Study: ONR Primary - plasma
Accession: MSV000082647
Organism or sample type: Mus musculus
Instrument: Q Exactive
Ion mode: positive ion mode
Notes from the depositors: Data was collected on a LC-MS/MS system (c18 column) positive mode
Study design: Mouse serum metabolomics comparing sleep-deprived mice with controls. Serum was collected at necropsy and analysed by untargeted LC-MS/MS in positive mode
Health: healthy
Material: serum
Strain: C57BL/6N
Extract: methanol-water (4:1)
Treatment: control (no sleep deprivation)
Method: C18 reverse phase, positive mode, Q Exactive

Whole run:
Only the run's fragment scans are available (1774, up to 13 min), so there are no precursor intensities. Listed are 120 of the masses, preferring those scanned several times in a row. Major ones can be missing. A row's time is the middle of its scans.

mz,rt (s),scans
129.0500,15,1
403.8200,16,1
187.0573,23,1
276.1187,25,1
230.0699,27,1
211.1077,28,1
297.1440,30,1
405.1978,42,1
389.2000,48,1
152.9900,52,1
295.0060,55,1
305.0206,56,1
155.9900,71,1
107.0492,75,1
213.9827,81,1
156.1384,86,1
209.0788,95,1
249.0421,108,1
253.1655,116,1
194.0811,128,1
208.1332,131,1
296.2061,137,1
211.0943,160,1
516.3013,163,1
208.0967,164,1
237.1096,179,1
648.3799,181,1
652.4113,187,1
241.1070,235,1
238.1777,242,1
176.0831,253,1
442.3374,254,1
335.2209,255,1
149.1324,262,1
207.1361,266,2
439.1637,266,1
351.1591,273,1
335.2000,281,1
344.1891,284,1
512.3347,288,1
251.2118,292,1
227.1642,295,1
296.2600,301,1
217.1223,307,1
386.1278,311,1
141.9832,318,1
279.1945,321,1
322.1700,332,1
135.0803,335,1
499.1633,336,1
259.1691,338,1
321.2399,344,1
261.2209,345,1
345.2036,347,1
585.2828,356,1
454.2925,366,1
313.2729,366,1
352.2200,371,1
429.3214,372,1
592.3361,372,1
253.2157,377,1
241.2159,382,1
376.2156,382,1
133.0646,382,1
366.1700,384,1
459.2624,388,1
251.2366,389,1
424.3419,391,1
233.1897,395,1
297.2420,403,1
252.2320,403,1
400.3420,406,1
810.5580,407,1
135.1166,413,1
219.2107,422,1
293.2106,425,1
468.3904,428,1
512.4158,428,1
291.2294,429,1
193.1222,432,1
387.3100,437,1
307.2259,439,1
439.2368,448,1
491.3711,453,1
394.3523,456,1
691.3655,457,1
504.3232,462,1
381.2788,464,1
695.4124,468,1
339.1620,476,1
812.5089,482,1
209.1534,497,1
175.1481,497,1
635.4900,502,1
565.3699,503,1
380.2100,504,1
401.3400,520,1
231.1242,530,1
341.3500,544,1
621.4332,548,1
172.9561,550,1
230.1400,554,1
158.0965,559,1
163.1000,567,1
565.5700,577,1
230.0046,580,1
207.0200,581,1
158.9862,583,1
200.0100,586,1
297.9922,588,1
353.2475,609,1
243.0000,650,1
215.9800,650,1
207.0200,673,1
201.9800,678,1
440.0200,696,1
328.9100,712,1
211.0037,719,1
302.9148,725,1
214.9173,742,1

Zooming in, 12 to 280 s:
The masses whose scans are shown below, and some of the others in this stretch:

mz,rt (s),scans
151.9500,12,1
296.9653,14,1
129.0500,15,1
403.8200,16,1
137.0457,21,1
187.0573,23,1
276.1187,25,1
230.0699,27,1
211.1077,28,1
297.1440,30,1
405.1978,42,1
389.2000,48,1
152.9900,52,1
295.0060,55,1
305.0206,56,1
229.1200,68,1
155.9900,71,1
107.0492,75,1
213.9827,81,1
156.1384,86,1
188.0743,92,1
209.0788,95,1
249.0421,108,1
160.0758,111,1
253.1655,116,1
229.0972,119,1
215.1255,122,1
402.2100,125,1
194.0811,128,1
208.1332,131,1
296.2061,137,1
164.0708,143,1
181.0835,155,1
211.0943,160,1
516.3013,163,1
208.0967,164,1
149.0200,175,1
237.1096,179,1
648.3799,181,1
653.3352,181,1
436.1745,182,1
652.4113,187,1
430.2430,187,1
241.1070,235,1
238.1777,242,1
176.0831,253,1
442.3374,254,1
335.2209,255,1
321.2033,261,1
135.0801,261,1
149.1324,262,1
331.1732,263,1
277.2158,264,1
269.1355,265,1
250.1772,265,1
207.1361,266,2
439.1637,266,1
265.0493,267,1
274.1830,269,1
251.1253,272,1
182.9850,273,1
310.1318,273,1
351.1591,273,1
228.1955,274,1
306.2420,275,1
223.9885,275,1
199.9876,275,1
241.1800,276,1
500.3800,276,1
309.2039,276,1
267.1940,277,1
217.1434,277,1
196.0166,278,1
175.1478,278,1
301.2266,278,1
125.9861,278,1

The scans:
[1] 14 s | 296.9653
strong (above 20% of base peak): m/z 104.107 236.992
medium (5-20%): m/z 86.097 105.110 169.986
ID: Low-mass fragments fit 86.097 C5H12N+. Possible markers: 86.097 (leucine or isoleucine immonium).

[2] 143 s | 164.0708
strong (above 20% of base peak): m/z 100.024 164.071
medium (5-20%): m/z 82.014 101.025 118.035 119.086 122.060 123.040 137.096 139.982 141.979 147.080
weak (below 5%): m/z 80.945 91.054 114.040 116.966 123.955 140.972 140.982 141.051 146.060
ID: Mass differences fit C2H2O to 122.060. Low-mass fragments fit 122.060 C7H8NO+, 91.054 C7H7+.

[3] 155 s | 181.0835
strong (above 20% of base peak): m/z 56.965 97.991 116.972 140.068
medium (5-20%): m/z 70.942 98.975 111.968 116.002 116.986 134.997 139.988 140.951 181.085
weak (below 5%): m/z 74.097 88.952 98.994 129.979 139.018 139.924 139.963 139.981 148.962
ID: Best ion formula, uncertain: C8H14NaO3+. This spectrum alone may not be enough to confirm it. Much of the strong signal is not assigned to this ion.

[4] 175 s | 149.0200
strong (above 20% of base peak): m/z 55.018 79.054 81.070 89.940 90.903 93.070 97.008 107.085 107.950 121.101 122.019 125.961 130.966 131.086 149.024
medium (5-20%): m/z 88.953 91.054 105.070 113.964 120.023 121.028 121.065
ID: Low-mass fragments fit 55.018 C3H3O+.

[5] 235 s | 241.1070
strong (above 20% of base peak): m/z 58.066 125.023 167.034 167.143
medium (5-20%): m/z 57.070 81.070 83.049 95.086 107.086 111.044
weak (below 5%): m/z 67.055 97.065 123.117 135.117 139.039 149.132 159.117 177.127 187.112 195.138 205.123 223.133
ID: Likely formula C12H16O5 ([M+H]+, ion C12H17O5+).
Peak formulas, by exact mass: m/z 57.070 C4H9+ (loss of C8H8O5); m/z 81.070 C6H9+ (loss of C6H8O5); m/z 83.049 C5H7O+ (loss of C7H10O4); m/z 95.086 C7H11+ (loss of C5H6O5); m/z 107.086 C8H11+ (loss of C4H6O5); m/z 111.044 C6H7O2+ (loss of C6H10O3); m/z 125.023 C6H5O3+ (loss of C6H12O2); m/z 167.034 C8H7O4+ (loss of C4H10O)
Chance of each structure for C12H16O5 [M+H]+: Irpexin K, CCCCOC(=O)CCc1ccc(C(=O)O)o1 11%; not listed 89%

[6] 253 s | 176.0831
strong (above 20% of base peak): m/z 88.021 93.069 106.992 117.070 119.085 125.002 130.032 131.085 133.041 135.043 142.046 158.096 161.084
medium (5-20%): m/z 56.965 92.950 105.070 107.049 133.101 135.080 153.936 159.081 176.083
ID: Low-mass fragments fit 135.080 C9H11O+, 131.085 C10H11+, 119.085 C9H11+, 117.070 C9H9+, 107.049 C7H7O+, 105.070 C8H9+, 93.069 C7H9+.

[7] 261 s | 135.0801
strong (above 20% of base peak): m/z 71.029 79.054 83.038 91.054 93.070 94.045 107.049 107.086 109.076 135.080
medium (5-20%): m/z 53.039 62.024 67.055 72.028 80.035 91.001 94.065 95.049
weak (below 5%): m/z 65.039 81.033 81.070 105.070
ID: Composition C9H11O+; not identified further.
Peak formulas, by exact mass: m/z 53.039 C4H5+ (loss of C5H6O); m/z 65.039 C5H5+ (loss of C4H6O); m/z 67.055 C5H7+ (loss of C4H4O); m/z 79.054 C6H7+ (loss of C3H4O); m/z 81.033 C5H5O+ (loss of C4H6); m/z 81.070 C6H9+ (loss of C3H2O); m/z 91.054 C7H7+ (loss of C2H4O); m/z 93.070 C7H9+ (loss of C2H2O); m/z 105.070 C8H9+ (loss of CH2O); m/z 107.049 C7H7O+ (loss of C2H4); m/z 107.086 C8H11+ (loss of CO); m/z 135.080 C9H11O+ (precursor)
Chance of each structure: Chavicol, C=CCc1ccc(O)cc1 as [M+H]+ 6%; 1-phenoxypropan-2-ol, CC(O)COc1ccccc1 as [M+H-H2O]+ 4%; not listed 90%

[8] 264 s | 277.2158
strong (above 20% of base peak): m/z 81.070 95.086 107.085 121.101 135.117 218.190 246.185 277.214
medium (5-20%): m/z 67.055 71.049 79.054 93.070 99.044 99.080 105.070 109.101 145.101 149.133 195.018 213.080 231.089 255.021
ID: Composition C18H29O2+; not identified further.
Peak formulas, by exact mass: m/z 67.055 C5H7+; m/z 71.049 C4H7O+; m/z 79.054 C6H7+ (loss of C12H22O2); m/z 81.070 C6H9+ (loss of C12H20O2); m/z 93.070 C7H9+ (loss of C11H20O2); m/z 95.086 C7H11+ (loss of C11H18O2); m/z 99.044 C5H7O2+ (loss of C13H22); m/z 99.080 C6H11O+ (loss of C12H18O); m/z 105.070 C8H9+ (loss of C10H20O2); m/z 107.085 C8H11+ (loss of C10H18O2); m/z 109.101 C8H13+ (loss of C10H16O2); m/z 121.101 C9H13+ (loss of C9H16O2); m/z 135.117 C10H15+ (loss of C8H14O2); m/z 145.101 C11H13+ (loss of C7H16O2); m/z 149.133 C11H17+ (loss of C7H12O2); m/z 277.214 C18H29O2+ (precursor)

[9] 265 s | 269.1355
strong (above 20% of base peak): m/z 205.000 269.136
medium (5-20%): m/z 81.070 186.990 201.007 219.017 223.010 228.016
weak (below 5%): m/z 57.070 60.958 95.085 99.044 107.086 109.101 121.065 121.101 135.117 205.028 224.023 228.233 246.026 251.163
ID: Best ion formula, uncertain: C12H22NaO5+. Much of the strong signal is not assigned to this ion.

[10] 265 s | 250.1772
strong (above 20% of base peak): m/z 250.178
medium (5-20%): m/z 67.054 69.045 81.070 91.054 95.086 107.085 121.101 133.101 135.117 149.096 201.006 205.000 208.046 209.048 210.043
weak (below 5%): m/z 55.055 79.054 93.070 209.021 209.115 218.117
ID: Composition C13H25NNaO2+; not identified further. Another ion of the same compound would help confirm this.
Peak formulas, by exact mass: m/z 55.055 C4H7+ (loss of C9H18NNaO2); m/z 67.054 C5H7+ (loss of C8H18NNaO2); m/z 79.054 C6H7+; m/z 81.070 C6H9+ (loss of C7H16NNaO2); m/z 91.054 C7H7+; m/z 93.070 C7H9+; m/z 95.086 C7H11+ (loss of C6H14NNaO2); m/z 107.085 C8H11+; m/z 121.101 C9H13+; m/z 133.101 C10H13+; m/z 135.117 C10H15+; m/z 149.096 C10H13O+; m/z 250.178 C13H25NNaO2+ (precursor)

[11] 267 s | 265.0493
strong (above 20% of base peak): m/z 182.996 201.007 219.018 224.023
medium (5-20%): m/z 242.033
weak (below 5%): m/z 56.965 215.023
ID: Likely metal adduct ion.

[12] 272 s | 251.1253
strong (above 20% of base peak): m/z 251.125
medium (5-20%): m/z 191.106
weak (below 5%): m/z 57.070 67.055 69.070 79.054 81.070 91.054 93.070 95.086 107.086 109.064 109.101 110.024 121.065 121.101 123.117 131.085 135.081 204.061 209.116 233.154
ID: Likely formula C12H20O4 ([M+Na]+, ion C12H20NaO4+). This scan alone may not settle the call.
Peak formulas, by exact mass: m/z 57.070 C4H9+ (loss of C8H11NaO4); m/z 67.055 C5H7+ (loss of C7H13NaO4); m/z 69.070 C5H9+ (loss of C7H11NaO4); m/z 79.054 C6H7+ (loss of C6H13NaO4); m/z 81.070 C6H9+ (loss of C6H11NaO4); m/z 91.054 C7H7+; m/z 93.070 C7H9+ (loss of C5H11NaO4); m/z 95.086 C7H11+ (loss of C5H9NaO4); m/z 107.086 C8H11+ (loss of C4H9NaO4); m/z 109.064 C7H9O+ (loss of C5H11NaO3); m/z 109.101 C8H13+ (loss of C4H7NaO4); m/z 121.065 C8H9O+; m/z 121.101 C9H13+ (loss of C3H7NaO4); m/z 123.117 C9H15+ (loss of C3H5NaO4); m/z 131.085 C10H11+; m/z 135.081 C9H11O+; m/z 191.106 C12H15O2+; m/z 209.116 C12H17O3+; m/z 251.125 C12H20NaO4+ (precursor)

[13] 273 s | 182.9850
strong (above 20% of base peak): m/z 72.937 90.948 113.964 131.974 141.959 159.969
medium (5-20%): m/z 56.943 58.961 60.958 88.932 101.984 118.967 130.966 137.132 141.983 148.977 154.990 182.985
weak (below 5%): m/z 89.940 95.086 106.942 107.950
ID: Likely inorganic or metal-containing ion.

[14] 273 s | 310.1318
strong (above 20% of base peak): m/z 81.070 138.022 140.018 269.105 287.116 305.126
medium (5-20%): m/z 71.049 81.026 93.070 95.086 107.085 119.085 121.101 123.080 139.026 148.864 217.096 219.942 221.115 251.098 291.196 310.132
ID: Low-mass fragments fit 121.101 C9H13+, 119.085 C9H11+, 107.085 C8H11+, 95.086 C7H11+, 93.070 C7H9+, 81.070 C6H9+, 71.049 C4H7O+.

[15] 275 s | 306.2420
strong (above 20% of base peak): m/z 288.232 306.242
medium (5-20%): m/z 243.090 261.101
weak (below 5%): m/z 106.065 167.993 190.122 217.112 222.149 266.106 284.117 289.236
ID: Best ion formula, uncertain: C19H32NO2+.
Peak formulas, by exact mass: m/z 106.065 C7H8N+; m/z 190.122 C12H16NO+ (loss of C7H16O); m/z 288.232 C19H30NO+ (loss of H2O); m/z 306.242 C19H32NO2+ (precursor)

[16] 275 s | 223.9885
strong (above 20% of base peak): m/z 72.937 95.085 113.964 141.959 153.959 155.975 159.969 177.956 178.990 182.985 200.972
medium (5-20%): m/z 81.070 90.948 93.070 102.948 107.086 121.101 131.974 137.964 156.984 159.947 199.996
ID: Likely inorganic or metal-containing ion.

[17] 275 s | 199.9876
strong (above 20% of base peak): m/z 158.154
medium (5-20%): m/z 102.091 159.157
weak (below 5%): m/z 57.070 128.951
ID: Likely inorganic or metal-containing ion.

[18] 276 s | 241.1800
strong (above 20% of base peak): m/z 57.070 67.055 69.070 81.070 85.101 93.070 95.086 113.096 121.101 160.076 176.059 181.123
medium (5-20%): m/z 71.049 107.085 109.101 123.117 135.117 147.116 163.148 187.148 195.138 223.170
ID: Composition C14H25O3+; not identified further.
Peak formulas, by exact mass: m/z 57.070 C4H9+ (loss of C10H16O3); m/z 67.055 C5H7+ (loss of C9H18O3); m/z 69.070 C5H9+ (loss of C9H16O3); m/z 71.049 C4H7O+ (loss of C10H18O2); m/z 81.070 C6H9+ (loss of C8H16O3); m/z 85.101 C6H13+ (loss of C8H12O3); m/z 93.070 C7H9+ (loss of C7H16O3); m/z 95.086 C7H11+ (loss of C7H14O3); m/z 107.085 C8H11+ (loss of C6H14O3); m/z 109.101 C8H13+ (loss of C6H12O3); m/z 113.096 C7H13O+ (loss of C7H12O2); m/z 121.101 C9H13+ (loss of C5H12O3); m/z 123.117 C9H15+ (loss of C5H10O3); m/z 135.117 C10H15+ (loss of C4H10O3); m/z 147.116 C11H15+; m/z 163.148 C12H19+ (loss of C2H6O3); m/z 181.123 C11H17O2+ (loss of C3H8O); m/z 187.148 C14H19+ (loss of 3 H2O); m/z 195.138 C12H19O2+ (loss of C2H6O); m/z 223.170 C14H23O2+ (loss of H2O)

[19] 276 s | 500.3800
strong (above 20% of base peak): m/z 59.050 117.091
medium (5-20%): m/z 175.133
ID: [M+NH4]+ of C24H50O9, probably PPG (8), CC(O)COC(C)COC(C)COC(C)COC(C)COC(C)COC(C)COC(C)CO. Likely class: Organooxygen compounds.
Peak formulas, by exact mass: m/z 59.050 C3H7O+; m/z 117.091 C6H13O2+; m/z 175.133 C9H19O3+
Chance of each structure for C24H50O9 [M+NH4]+: PPG (8), CC(O)COC(C)COC(C)COC(C)COC(C)COC(C)COC(C)COC(C)CO 72%; CC(O)COC(C)COC(C)COC(C)COCC(C)OCC(C)OCC(C)OCC(C)O 6%; not listed 22%

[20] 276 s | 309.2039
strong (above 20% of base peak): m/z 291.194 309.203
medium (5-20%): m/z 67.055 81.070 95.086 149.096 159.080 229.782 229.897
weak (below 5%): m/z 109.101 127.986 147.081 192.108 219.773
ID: Mass differences fit H2O to 291.194. Low-mass fragments fit 109.101 C8H13+, 95.086 C7H11+, 81.070 C6H9+, 67.055 C5H7+. Tentative formulas, best first: C16H30NaO4+ 0.18.

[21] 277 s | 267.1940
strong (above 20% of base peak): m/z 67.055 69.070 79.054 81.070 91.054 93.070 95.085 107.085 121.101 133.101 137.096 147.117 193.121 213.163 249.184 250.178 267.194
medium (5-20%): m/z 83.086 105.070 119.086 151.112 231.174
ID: Mass differences fit H2O to 249.184, 2 H2O to 231.174, 3 H2O to 213.163. Low-mass fragments fit 151.112 C10H15O+, 147.117 C11H15+, 133.101 C10H13+, 121.101 C9H13+, 119.086 C9H11+, 107.085 C8H11+, 105.070 C8H9+, 95.085 C7H11+, 93.070 C7H9+, 91.054 C7H7+, 83.086 C6H11+, 81.070 C6H9+, 79.054 C6H7+, 69.070 C5H9+, 67.055 C5H7+. Possible markers: 91.054 (benzyl or tropylium).

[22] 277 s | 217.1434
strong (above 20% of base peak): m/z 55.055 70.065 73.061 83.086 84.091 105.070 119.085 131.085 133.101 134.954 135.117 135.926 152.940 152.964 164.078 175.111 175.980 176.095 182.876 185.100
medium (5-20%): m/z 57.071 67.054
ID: Low-mass fragments fit 83.086 C6H11+, 70.065 C4H8N+, 67.054 C5H7+, 57.071 C4H9+, 55.055 C4H7+. Possible markers: 70.065 (proline immonium).

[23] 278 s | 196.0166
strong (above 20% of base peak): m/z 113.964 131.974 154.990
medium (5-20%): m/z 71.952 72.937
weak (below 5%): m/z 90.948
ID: Likely inorganic or metal-containing ion.

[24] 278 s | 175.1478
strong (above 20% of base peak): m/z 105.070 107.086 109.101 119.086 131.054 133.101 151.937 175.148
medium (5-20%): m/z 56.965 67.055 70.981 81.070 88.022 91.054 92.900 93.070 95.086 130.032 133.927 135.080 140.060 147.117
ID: Composition C13H19+; not identified further. Possibly formed in the source.
Peak formulas, by exact mass: m/z 67.055 C5H7+ (loss of C8H12); m/z 81.070 C6H9+ (loss of C7H10); m/z 91.054 C7H7+ (loss of C6H12); m/z 93.070 C7H9+ (loss of C6H10); m/z 95.086 C7H11+ (loss of C6H8); m/z 105.070 C8H9+ (loss of C5H10); m/z 107.086 C8H11+ (loss of C5H8); m/z 109.101 C8H13+ (loss of C5H6); m/z 119.086 C9H11+ (loss of C4H8); m/z 133.101 C10H13+ (loss of C3H6); m/z 147.117 C11H15+ (loss of C2H4); m/z 175.148 C13H19+ (precursor)

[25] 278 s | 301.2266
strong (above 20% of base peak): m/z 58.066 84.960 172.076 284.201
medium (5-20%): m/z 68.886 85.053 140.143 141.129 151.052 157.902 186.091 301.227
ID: Composition C19H29N2O+; not identified further.
Peak formulas, by exact mass: m/z 58.066 C3H8N+; m/z 140.143 C9H18N+ (loss of C10H11NO); m/z 172.076 C11H10NO+ (loss of C8H19N); m/z 186.091 C12H12NO+ (loss of C7H17N); m/z 284.201 C19H26NO+ (loss of NH3); m/z 301.227 C19H29N2O+ (precursor)

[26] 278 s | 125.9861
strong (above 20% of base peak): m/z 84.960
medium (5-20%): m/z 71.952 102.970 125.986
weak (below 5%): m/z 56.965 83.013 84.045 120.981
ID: Probably not a sample metabolite as such: calcium adduct ion, CaC3H4NO2+.

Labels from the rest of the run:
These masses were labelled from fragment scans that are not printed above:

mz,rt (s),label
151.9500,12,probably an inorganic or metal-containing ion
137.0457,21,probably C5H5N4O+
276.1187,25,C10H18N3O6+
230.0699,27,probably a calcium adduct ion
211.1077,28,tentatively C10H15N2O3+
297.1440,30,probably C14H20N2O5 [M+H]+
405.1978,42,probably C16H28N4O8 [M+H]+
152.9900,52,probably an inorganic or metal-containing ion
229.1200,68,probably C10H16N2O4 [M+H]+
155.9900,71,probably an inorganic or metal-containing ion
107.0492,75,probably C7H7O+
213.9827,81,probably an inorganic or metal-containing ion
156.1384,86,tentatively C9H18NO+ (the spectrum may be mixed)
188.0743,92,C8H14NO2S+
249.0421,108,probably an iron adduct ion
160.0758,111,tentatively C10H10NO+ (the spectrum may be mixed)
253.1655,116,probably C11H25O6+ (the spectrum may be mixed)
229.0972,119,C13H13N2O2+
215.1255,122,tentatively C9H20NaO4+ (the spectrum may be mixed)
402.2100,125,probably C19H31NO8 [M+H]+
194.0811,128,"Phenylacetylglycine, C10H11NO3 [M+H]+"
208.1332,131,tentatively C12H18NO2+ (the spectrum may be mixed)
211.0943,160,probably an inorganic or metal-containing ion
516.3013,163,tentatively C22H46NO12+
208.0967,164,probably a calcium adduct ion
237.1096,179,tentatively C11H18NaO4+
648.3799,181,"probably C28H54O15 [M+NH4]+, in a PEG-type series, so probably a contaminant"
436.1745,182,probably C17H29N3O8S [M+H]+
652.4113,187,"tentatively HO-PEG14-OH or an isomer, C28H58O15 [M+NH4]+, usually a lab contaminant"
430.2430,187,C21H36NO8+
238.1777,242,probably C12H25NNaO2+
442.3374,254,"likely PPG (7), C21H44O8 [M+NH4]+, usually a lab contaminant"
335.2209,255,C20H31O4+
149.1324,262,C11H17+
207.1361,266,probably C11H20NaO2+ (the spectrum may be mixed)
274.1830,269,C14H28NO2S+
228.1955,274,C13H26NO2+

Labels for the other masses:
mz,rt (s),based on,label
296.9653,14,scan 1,unknown
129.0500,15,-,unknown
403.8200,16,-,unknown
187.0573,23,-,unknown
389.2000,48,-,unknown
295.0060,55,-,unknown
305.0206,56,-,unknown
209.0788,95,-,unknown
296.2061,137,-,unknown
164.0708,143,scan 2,unknown
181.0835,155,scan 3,tentatively C8H14NaO3+ (the spectrum may be mixed)
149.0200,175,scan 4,unknown
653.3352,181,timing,"probably [M+Na]+ of the molecule that gives 648.3799 (C28H54O15), in a PEG-type series, so probably a contaminant"
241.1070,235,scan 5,probably C12H16O5 [M+H]+
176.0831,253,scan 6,unknown
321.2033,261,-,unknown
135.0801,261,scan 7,C9H11O+
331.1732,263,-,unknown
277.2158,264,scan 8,C18H29O2+
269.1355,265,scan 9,tentatively C12H22NaO5+ (the spectrum may be mixed)
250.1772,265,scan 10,probably C13H25NNaO2+
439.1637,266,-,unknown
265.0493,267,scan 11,probably a metal adduct ion
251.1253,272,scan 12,probably C12H20O4 [M+Na]+
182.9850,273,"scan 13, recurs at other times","probably an inorganic or metal-containing ion (perhaps background, or a peak's tail)"
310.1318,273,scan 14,unknown
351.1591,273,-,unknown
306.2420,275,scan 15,tentatively C19H32NO2+
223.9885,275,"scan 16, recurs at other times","probably an inorganic or metal-containing ion (perhaps background, or a peak's tail)"
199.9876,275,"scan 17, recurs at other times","probably an inorganic or metal-containing ion (perhaps background, or a peak's tail)"
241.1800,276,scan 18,C14H25O3+
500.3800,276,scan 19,"likely PPG (8), C24H50O9 [M+NH4]+, usually a lab contaminant"
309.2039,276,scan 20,unknown
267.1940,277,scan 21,unknown
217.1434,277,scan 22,unknown
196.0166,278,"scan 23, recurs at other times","probably an inorganic or metal-containing ion (perhaps background, or a peak's tail)"
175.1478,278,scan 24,C13H19+
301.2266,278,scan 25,C19H29N2O+
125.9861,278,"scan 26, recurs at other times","probably a calcium adduct ion (perhaps background, or a peak's tail)"

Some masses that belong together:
- At 181 s, 2 masses probably come from one molecule, C28H54O15, in a PEG-type series, so probably a contaminant: 648.3799 [M+NH4]+ and 653.3352 [M+Na]+.